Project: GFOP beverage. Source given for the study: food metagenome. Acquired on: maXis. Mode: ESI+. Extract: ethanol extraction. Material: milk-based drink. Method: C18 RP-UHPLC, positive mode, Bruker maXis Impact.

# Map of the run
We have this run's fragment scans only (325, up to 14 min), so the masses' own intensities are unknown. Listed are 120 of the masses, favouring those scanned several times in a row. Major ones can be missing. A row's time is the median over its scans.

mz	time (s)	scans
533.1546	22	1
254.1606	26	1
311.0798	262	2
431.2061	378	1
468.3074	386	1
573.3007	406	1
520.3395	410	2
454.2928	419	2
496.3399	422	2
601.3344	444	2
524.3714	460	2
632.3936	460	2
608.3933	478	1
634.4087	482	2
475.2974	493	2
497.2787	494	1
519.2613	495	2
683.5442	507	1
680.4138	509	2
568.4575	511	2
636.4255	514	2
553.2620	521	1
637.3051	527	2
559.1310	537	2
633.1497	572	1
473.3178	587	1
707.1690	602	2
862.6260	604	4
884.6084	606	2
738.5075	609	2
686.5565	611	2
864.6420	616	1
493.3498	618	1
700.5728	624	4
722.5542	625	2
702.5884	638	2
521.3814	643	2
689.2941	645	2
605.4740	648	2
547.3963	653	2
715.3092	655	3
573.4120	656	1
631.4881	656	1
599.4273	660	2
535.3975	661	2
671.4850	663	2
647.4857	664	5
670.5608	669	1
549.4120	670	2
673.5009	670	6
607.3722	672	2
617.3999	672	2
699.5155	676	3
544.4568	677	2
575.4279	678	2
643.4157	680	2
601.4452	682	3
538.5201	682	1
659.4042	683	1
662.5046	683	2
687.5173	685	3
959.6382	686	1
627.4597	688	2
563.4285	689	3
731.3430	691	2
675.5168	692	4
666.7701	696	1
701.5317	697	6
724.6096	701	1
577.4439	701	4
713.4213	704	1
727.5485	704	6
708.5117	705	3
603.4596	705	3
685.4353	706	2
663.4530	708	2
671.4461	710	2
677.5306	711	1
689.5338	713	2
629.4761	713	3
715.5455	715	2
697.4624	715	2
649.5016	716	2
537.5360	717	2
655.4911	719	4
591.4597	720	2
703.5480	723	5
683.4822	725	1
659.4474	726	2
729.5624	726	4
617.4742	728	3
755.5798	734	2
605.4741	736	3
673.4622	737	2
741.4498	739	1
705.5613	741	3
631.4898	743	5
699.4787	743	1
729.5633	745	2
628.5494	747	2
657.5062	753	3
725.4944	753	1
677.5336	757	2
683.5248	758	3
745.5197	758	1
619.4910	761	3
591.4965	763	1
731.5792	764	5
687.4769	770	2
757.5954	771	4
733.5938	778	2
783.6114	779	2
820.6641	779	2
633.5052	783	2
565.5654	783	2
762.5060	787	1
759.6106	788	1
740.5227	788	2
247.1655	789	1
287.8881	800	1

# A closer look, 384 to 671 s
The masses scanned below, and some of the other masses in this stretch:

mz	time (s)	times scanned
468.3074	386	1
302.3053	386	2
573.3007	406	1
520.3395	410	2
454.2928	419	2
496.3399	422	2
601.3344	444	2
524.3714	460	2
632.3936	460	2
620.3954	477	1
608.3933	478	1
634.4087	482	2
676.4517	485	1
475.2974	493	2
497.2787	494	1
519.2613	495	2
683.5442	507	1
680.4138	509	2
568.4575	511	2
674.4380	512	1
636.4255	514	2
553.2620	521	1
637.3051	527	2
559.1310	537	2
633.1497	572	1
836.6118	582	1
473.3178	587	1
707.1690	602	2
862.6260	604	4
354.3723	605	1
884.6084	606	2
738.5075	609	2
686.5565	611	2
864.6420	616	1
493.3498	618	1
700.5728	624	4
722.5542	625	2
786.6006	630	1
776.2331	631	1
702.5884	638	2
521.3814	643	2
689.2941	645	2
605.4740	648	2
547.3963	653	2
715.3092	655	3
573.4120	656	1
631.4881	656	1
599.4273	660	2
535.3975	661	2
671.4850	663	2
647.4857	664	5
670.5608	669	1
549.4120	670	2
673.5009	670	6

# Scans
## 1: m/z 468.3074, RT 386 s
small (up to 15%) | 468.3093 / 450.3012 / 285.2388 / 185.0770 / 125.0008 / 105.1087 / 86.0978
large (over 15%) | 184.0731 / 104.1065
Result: [M+H]+ of LPC 14:0, C22H46NO7P (rule-based lipid annotation). Branching and the place of the chain on the backbone are not determined.
Fragment ions: 104.1065 C5H14NO+ | 184.0731 C5H15NO4P+ | 468.3093 C22H47NO7P+ (precursor)

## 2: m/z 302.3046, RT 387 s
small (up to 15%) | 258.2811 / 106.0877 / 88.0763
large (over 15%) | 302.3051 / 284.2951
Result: C18H40NO2+; most likely C18H39NO2 as [M+H]+. No structure assigned.
Structure candidates, most likely first: 2,2'-(Tetradecylimino)diethanol, CCCCCCCCCCCCCCN(CCO)CCO as [M+H]+ 0.37 | stearic acid, CCCCCCCCCCCCCCCCCC(=O)O as [M+NH4]+ 0.16 | something else 0.47
Fragment ions: 88.0763 C4H10NO+ | 284.2951 C18H38NO+ | 302.3051 C18H40NO2+ (precursor)

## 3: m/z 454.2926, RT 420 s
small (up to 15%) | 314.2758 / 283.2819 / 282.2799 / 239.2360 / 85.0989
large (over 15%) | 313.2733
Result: Lipid: LPE 16:0 (C21H44NO7P, [M+H]+). The spectrum gives chain length, not branching or attachment site.
Fragment ions: 313.2733 C19H37O3+

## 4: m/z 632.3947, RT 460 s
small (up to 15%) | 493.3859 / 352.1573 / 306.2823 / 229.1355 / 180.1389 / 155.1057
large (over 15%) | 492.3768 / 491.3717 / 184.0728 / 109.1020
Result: Ion formula C32H59NO9P+; adduct and structure open. Likely class: Glycerophospholipids.
Fragment ions: 155.1057 C9H15O2+ | 184.0728 C5H15NO4P+ | 491.3717 C30H51O5+ | 493.3859 C30H53O5+

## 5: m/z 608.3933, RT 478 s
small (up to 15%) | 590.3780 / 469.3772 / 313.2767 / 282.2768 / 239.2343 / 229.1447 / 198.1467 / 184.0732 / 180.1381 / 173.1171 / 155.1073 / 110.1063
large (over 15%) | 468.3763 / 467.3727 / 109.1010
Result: Ion formula C30H59NO9P+; adduct and structure open. Likely class: Glycerophospholipids.
Fragment ions: 109.1010 C8H13+ | 173.1171 C9H17O3+ | 180.1381 C11H18NO+ | 184.0732 C5H15NO4P+ | 467.3727 C28H51O5+

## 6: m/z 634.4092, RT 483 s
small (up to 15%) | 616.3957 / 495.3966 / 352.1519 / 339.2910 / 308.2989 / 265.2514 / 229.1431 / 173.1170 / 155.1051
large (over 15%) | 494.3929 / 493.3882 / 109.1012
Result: Ion formula probably C32H61NO9P+.
Fragment ions: 109.1012 C8H13+ | 155.1051 C9H15O2+ | 173.1170 C9H17O3+ | 265.2514 C18H33O+ | 493.3882 C30H53O5+

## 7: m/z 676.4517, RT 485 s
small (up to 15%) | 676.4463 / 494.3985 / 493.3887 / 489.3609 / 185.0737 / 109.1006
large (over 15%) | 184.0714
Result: Ion formula C35H67NO9P+; adduct and structure open. Likely class: Glycerophospholipids.
Fragment ions: 109.1006 C8H13+ | 493.3887 C30H53O5+ | 494.3985 C33H52NO2+ | 676.4463 C35H67NO9P+ (precursor)

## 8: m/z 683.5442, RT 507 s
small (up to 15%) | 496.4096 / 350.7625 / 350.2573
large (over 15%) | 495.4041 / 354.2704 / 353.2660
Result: Ion formula C38H76NaO8+; adduct and structure open.

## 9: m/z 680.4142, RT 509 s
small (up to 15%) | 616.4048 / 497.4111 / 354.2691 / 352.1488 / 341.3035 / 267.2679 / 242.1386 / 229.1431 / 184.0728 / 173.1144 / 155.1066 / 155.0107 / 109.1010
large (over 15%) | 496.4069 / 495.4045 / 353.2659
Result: Ion formula C33H63NO11P+; adduct and structure open. Likely class: Glycerophospholipids.
Fragment ions: 109.1010 C8H13+ | 155.1066 C9H15O2+ | 184.0728 C5H15NO4P+ | 229.1431 C12H21O4+ | 242.1386 C12H20NO4+ | 267.2679 C18H35O+ | 341.3035 C21H41O3+ | 353.2659 C21H37O4+ | 495.4045 C30H55O5+

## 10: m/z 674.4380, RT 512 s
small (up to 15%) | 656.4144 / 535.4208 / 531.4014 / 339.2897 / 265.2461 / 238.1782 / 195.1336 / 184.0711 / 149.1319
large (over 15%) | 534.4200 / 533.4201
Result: Ion formula probably C35H65NO9P+.
Fragment ions: 149.1319 C11H17+ | 238.1782 C14H24NO2+ | 339.2897 C21H39O3+ | 531.4014 C33H55O5+ | 533.4201 C33H57O5+ | 534.4200 C33H59O3P+•

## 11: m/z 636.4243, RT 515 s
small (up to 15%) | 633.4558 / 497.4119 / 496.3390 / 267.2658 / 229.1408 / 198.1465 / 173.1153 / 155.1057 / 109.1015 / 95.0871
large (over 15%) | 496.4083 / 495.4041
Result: A weak lead: PE 27:1;O, C32H62NO9P, [M+H]+.
Fragment ions: 109.1015 C8H13+ | 155.1057 C9H15O2+ | 267.2658 C18H35O+ | 495.4041 C30H55O5+

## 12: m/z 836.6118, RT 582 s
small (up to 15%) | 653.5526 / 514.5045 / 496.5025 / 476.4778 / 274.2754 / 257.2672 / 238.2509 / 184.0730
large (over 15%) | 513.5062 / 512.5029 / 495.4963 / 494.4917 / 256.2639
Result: Probably Hex2Cer 32:0;O2, C44H85NO13, as [M+H]+.
Fragment ions: 238.2509 C16H32N+ | 256.2639 C16H34NO+ | 494.4917 C32H64NO2+ | 512.5029 C32H66NO3+

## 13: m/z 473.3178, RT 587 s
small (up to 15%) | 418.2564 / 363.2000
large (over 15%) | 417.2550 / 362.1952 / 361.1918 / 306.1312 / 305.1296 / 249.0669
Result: C29H46O3P+; most likely C29H45O3P as [M+H]+. No structure assigned.
Structure candidates for C29H45O3P [M+H]+, most likely first: CC(C)(C)c1ccc(OP(C)(=O)Oc2ccc(C(C)(C)C)cc2C(C)(C)C)c(C(C)(C)C)c1 0.25 | bis(2,4-ditert-butylphenyl) methyl phosphite, COP(Oc1ccc(C(C)(C)C)cc1C(C)(C)C)Oc1ccc(C(C)(C)C)cc1C(C)(C)C 0.14 | Cc1cc(C(C)(C)C)c(OP(O)Oc2ccc(C(C)(C)C)cc2C(C)(C)C)c(C(C)(C)C)c1 0.11 | something else 0.50
Fragment ions: 249.0669 C13H14O3P+ | 305.1296 C17H22O3P+ | 361.1918 C21H30O3P+ | 417.2550 C25H38O3P+

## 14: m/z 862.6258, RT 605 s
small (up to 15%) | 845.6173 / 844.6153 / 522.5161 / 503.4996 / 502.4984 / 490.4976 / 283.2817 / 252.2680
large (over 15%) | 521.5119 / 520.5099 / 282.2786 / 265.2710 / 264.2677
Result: Lipid Hex2Cer 18:1;O2/16:0 (C46H87NO13, [M+H]+), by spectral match. Double-bond positions are not determined.
Fragment ions: 252.2680 C17H34N+ | 264.2677 C18H34N+ | 282.2786 C18H36NO+ | 490.4976 C33H64NO+ | 502.4984 C34H64NO+ | 520.5099 C34H66NO2+ | 844.6153 C46H86NO12+

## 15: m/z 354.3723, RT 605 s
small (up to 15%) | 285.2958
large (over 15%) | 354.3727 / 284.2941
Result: [M+H]+ of C23H47NO; probably amylamine-C18:0, CCCCCCCCCCCCCCCCCC(=O)NCCCCC or a near isomer. This scan alone may not settle the call.
Structure candidates for C23H47NO [M+H]+, most likely first: amylamine-C18:0, CCCCCCCCCCCCCCCCCC(=O)NCCCCC 0.28 | N-(3-methylbutyl)octadecanamide, CCCCCCCCCCCCCCCCCC(=O)NCCC(C)C 0.04 | something else 0.68
Fragment ions: 284.2941 C18H38NO+ | 354.3727 C23H48NO+ (precursor)

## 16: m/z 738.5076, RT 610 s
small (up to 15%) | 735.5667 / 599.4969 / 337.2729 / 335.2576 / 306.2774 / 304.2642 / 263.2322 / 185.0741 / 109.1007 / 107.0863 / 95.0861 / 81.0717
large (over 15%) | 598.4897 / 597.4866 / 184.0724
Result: Ion formula C41H73NO8P+; adduct and structure open.
Fragment ions: 109.1007 C8H13+ | 184.0724 C5H15NO4P+ | 306.2774 C20H36NO+ | 335.2576 C21H35O3+ | 337.2729 C21H37O3+ | 597.4866 C39H65O4+

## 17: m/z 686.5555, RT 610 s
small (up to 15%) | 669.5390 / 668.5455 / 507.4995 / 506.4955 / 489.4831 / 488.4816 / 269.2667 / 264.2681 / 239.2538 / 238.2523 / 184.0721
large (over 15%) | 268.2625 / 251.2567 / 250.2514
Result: A weak lead: HexCer 33:1;O2, C39H75NO8, [M+H]+.
Fragment ions: 238.2523 C16H32N+ | 250.2514 C17H32N+ | 264.2681 C18H34N+ | 268.2625 C17H34NO+ | 488.4816 C33H62NO+ | 668.5455 C39H74NO7+

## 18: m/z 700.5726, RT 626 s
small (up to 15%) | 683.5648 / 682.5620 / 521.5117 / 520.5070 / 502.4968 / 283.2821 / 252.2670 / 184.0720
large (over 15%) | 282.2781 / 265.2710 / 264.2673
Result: Lipid: HexCer 18:1;O2/16:0 (C40H77NO8, [M+H]+). Double-bond positions are not determined.
Fragment ions: 252.2670 C17H34N+ | 264.2673 C18H34N+ | 282.2781 C18H36NO+ | 502.4968 C34H64NO+ | 520.5070 C34H66NO2+ | 682.5620 C40H76NO7+

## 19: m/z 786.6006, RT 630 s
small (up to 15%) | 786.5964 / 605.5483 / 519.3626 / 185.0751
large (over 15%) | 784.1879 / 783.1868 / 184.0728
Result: Fragments are those of a phosphatidylcholine. Mass fits PC 36:2, C44H84NO8P, as [M+H]+.
Fragment ions: 184.0728 C5H15NO4P+ | 786.5964 C44H85NO8P+ (precursor)

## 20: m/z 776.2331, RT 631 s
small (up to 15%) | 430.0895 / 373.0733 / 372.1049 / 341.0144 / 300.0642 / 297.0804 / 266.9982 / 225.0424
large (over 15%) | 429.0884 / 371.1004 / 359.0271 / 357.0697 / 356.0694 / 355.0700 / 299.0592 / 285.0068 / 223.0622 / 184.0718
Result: Likely siloxane background ion.

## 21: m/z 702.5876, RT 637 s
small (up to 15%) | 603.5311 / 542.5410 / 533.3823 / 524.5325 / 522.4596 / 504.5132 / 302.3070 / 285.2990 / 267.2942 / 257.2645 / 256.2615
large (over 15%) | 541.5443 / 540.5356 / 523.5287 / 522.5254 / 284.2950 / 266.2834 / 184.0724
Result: Level 3: C40H79NO8 | [M+H]+ | HexCer 34:0;O2 or isomer. Only the total of carbons and double bonds is known.
Fragment ions: 256.2615 C16H34NO+ | 266.2834 C18H36N+ | 284.2950 C18H38NO+ | 504.5132 C34H66NO+ | 522.5254 C34H68NO2+

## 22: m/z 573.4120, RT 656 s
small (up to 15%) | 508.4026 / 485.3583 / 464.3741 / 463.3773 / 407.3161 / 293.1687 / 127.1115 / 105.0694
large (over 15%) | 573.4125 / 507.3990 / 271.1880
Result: Ion formula probably C33H58NaO6+.
Fragment ions: 105.0694 C8H9+ | 127.1115 C8H15O+ | 407.3161 C25H43O4+ | 463.3773 C29H51O4+ | 507.3990 C29H56NaO5+ | 573.4125 C33H58NaO6+ (precursor)

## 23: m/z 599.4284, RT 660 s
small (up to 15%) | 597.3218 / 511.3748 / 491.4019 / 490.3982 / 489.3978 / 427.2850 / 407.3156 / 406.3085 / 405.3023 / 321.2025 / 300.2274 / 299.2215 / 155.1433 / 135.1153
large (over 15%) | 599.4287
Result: Ion formula probably C35H60NaO6+.
Fragment ions: 155.1433 C10H19O+ | 299.2215 C17H31O4+ | 321.2025 C17H30NaO4+ | 406.3085 C25H42O4+• | 407.3156 C25H43O4+ | 599.4287 C35H60NaO6+ (precursor)

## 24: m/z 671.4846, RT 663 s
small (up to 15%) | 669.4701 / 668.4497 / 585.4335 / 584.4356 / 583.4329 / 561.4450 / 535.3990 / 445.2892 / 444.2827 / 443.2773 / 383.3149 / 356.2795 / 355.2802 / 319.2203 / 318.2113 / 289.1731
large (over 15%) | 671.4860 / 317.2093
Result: Ion formula probably C39H68NaO7+.
Fragment ions: 355.2802 C19H40NaO4+ | 383.3149 C23H43O4+ | 443.2773 C25H40NaO5+ | 445.2892 C25H42NaO5+ | 535.3990 C32H55O6+ | 561.4450 C33H62NaO5+ | 584.4356 C35H61NaO5+• | 671.4860 C39H68NaO7+ (precursor)

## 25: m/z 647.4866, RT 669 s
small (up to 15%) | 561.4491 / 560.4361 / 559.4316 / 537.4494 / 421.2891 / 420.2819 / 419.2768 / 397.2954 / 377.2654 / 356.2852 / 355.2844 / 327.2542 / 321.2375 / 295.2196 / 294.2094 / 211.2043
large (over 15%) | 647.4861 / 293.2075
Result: Ion formula probably C37H68NaO7+.
Fragment ions: 211.2043 C14H27O+ | 293.2075 C16H30NaO3+ | 321.2375 C18H34NaO3+ | 355.2844 C21H39O4+ | 397.2954 C23H41O5+ | 419.2768 C23H40NaO5+ | 421.2891 C23H42NaO5+ | 647.4861 C37H68NaO7+ (precursor)

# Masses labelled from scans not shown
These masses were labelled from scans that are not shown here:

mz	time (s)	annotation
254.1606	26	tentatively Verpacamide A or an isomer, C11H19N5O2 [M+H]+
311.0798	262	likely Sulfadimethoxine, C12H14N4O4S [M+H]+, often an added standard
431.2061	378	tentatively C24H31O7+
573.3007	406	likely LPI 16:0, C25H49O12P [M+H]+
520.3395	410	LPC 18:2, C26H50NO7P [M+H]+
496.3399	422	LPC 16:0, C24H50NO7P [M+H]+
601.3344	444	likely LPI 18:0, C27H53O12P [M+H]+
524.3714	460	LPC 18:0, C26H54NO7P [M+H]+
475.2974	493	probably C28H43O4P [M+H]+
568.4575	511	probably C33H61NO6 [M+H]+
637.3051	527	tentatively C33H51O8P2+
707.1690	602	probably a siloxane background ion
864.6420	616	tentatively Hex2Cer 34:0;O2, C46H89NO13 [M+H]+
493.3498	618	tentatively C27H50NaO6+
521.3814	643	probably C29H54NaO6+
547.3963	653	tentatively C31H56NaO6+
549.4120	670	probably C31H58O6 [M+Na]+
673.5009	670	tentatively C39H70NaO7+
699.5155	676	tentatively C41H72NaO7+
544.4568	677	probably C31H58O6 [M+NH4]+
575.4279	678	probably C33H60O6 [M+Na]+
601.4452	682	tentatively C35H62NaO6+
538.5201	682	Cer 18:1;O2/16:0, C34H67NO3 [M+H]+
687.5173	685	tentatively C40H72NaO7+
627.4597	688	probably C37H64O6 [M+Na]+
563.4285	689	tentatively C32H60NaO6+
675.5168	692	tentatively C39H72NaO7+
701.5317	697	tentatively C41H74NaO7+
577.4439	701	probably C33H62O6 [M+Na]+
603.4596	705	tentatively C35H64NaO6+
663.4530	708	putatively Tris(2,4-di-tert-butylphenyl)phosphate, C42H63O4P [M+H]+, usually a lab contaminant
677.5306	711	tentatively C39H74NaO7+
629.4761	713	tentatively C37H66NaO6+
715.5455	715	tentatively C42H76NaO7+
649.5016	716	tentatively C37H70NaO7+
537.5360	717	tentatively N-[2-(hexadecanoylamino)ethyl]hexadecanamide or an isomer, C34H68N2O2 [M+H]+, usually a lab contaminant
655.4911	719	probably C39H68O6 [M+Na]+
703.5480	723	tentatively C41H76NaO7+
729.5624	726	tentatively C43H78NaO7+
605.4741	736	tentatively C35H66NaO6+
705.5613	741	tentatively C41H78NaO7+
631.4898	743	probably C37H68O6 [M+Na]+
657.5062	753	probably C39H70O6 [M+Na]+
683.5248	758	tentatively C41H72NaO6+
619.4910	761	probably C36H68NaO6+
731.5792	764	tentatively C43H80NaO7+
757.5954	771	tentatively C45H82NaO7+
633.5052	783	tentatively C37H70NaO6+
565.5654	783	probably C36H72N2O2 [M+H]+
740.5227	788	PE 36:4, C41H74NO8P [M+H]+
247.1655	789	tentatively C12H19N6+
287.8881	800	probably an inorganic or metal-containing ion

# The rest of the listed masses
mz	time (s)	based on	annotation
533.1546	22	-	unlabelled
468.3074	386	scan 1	LPC 14:0, C22H46NO7P [M+H]+
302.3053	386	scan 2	probably C18H39NO2 [M+H]+
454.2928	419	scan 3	LPE 16:0, C21H44NO7P [M+H]+
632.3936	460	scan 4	C32H59NO9P+
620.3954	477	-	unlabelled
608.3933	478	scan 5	C30H59NO9P+
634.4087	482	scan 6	tentatively C32H61NO9P+
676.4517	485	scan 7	C35H67NO9P+
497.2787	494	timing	probably [M+Na]+ of the molecule that gives 475.2974 (C28H43O4P)
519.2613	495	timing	probably [M+2Na-H]+ of the molecule that gives 475.2974 (C28H43O4P)
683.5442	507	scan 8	C38H76NaO8+
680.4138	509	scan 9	C33H63NO11P+
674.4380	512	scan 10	tentatively C35H65NO9P+
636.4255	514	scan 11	tentatively PE 27:1;O, C32H62NO9P [M+H]+
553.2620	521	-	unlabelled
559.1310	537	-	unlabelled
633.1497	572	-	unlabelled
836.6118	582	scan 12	likely Hex2Cer 32:0;O2, C44H85NO13 [M+H]+
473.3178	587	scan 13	probably C29H45O3P [M+H]+
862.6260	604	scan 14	putatively Hex2Cer 18:1;O2/16:0, C46H87NO13 [M+H]+
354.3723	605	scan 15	likely amylamine-C18:0 or an isomer, C23H47NO [M+H]+
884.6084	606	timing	probably [M+Na]+ of the molecule that gives 862.6260 (putatively Hex2Cer 18:1;O2/16:0)
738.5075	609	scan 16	C41H73NO8P+
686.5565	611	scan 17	tentatively HexCer 33:1;O2, C39H75NO8 [M+H]+
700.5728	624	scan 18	HexCer 18:1;O2/16:0, C40H77NO8 [M+H]+
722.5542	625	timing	probably [M+Na]+ of the molecule that gives 700.5728 (HexCer 18:1;O2/16:0)
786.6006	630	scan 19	PC 36:2, C44H84NO8P [M+H]+
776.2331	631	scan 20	probably a siloxane background ion
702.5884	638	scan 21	tentatively HexCer 34:0;O2 or an isomer, C40H79NO8 [M+H]+
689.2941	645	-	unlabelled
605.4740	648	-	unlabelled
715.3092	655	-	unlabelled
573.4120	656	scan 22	tentatively C33H58NaO6+
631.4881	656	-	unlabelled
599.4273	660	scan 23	tentatively C35H60NaO6+
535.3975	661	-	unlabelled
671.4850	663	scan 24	tentatively C39H68NaO7+
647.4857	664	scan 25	tentatively C37H68NaO7+
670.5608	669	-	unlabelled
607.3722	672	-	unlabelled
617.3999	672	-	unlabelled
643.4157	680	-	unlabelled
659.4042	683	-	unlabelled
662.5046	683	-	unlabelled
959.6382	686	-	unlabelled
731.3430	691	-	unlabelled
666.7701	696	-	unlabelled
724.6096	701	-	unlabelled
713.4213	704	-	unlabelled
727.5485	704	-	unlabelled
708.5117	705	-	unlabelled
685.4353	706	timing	probably [M+Na]+ of the molecule that gives 663.4530 (putatively Tris(2,4-di-tert-butylphenyl)phosphate), usually a lab contaminant
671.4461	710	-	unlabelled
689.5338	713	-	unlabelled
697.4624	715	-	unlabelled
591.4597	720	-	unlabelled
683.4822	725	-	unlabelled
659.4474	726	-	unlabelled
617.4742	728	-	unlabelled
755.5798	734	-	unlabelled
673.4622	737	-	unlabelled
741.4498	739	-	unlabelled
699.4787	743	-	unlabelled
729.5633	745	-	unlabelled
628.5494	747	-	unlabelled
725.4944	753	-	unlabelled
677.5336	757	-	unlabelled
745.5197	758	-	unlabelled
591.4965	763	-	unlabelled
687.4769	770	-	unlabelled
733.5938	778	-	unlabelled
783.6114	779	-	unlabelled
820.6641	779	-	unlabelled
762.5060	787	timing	probably [M+Na]+ of the molecule that gives 740.5227 (PE 36:4)
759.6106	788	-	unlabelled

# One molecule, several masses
- At 493 s, 3 masses probably come from one molecule, C28H43O4P: 475.2974 [M+H]+, 497.2787 [M+Na]+ and 519.2613 [M+2Na-H]+.
- At 604 s, 2 masses probably come from one molecule, putatively Hex2Cer 18:1;O2/16:0 (C46H87NO13): 862.6260 [M+H]+ and 884.6084 [M+Na]+.
- At 624 s, 2 masses probably come from one molecule, HexCer 18:1;O2/16:0 (C40H77NO8): 700.5728 [M+H]+ and 722.5542 [M+Na]+.
- At 708 s, 2 masses probably come from one molecule, putatively Tris(2,4-di-tert-butylphenyl)phosphate (C42H63O4P), usually a lab contaminant: 663.4530 [M+H]+ and 685.4353 [M+Na]+.
- At 788 s, 2 masses probably come from one molecule, PE 36:4 (C41H74NO8P): 740.5227 [M+H]+ and 762.5060 [M+Na]+.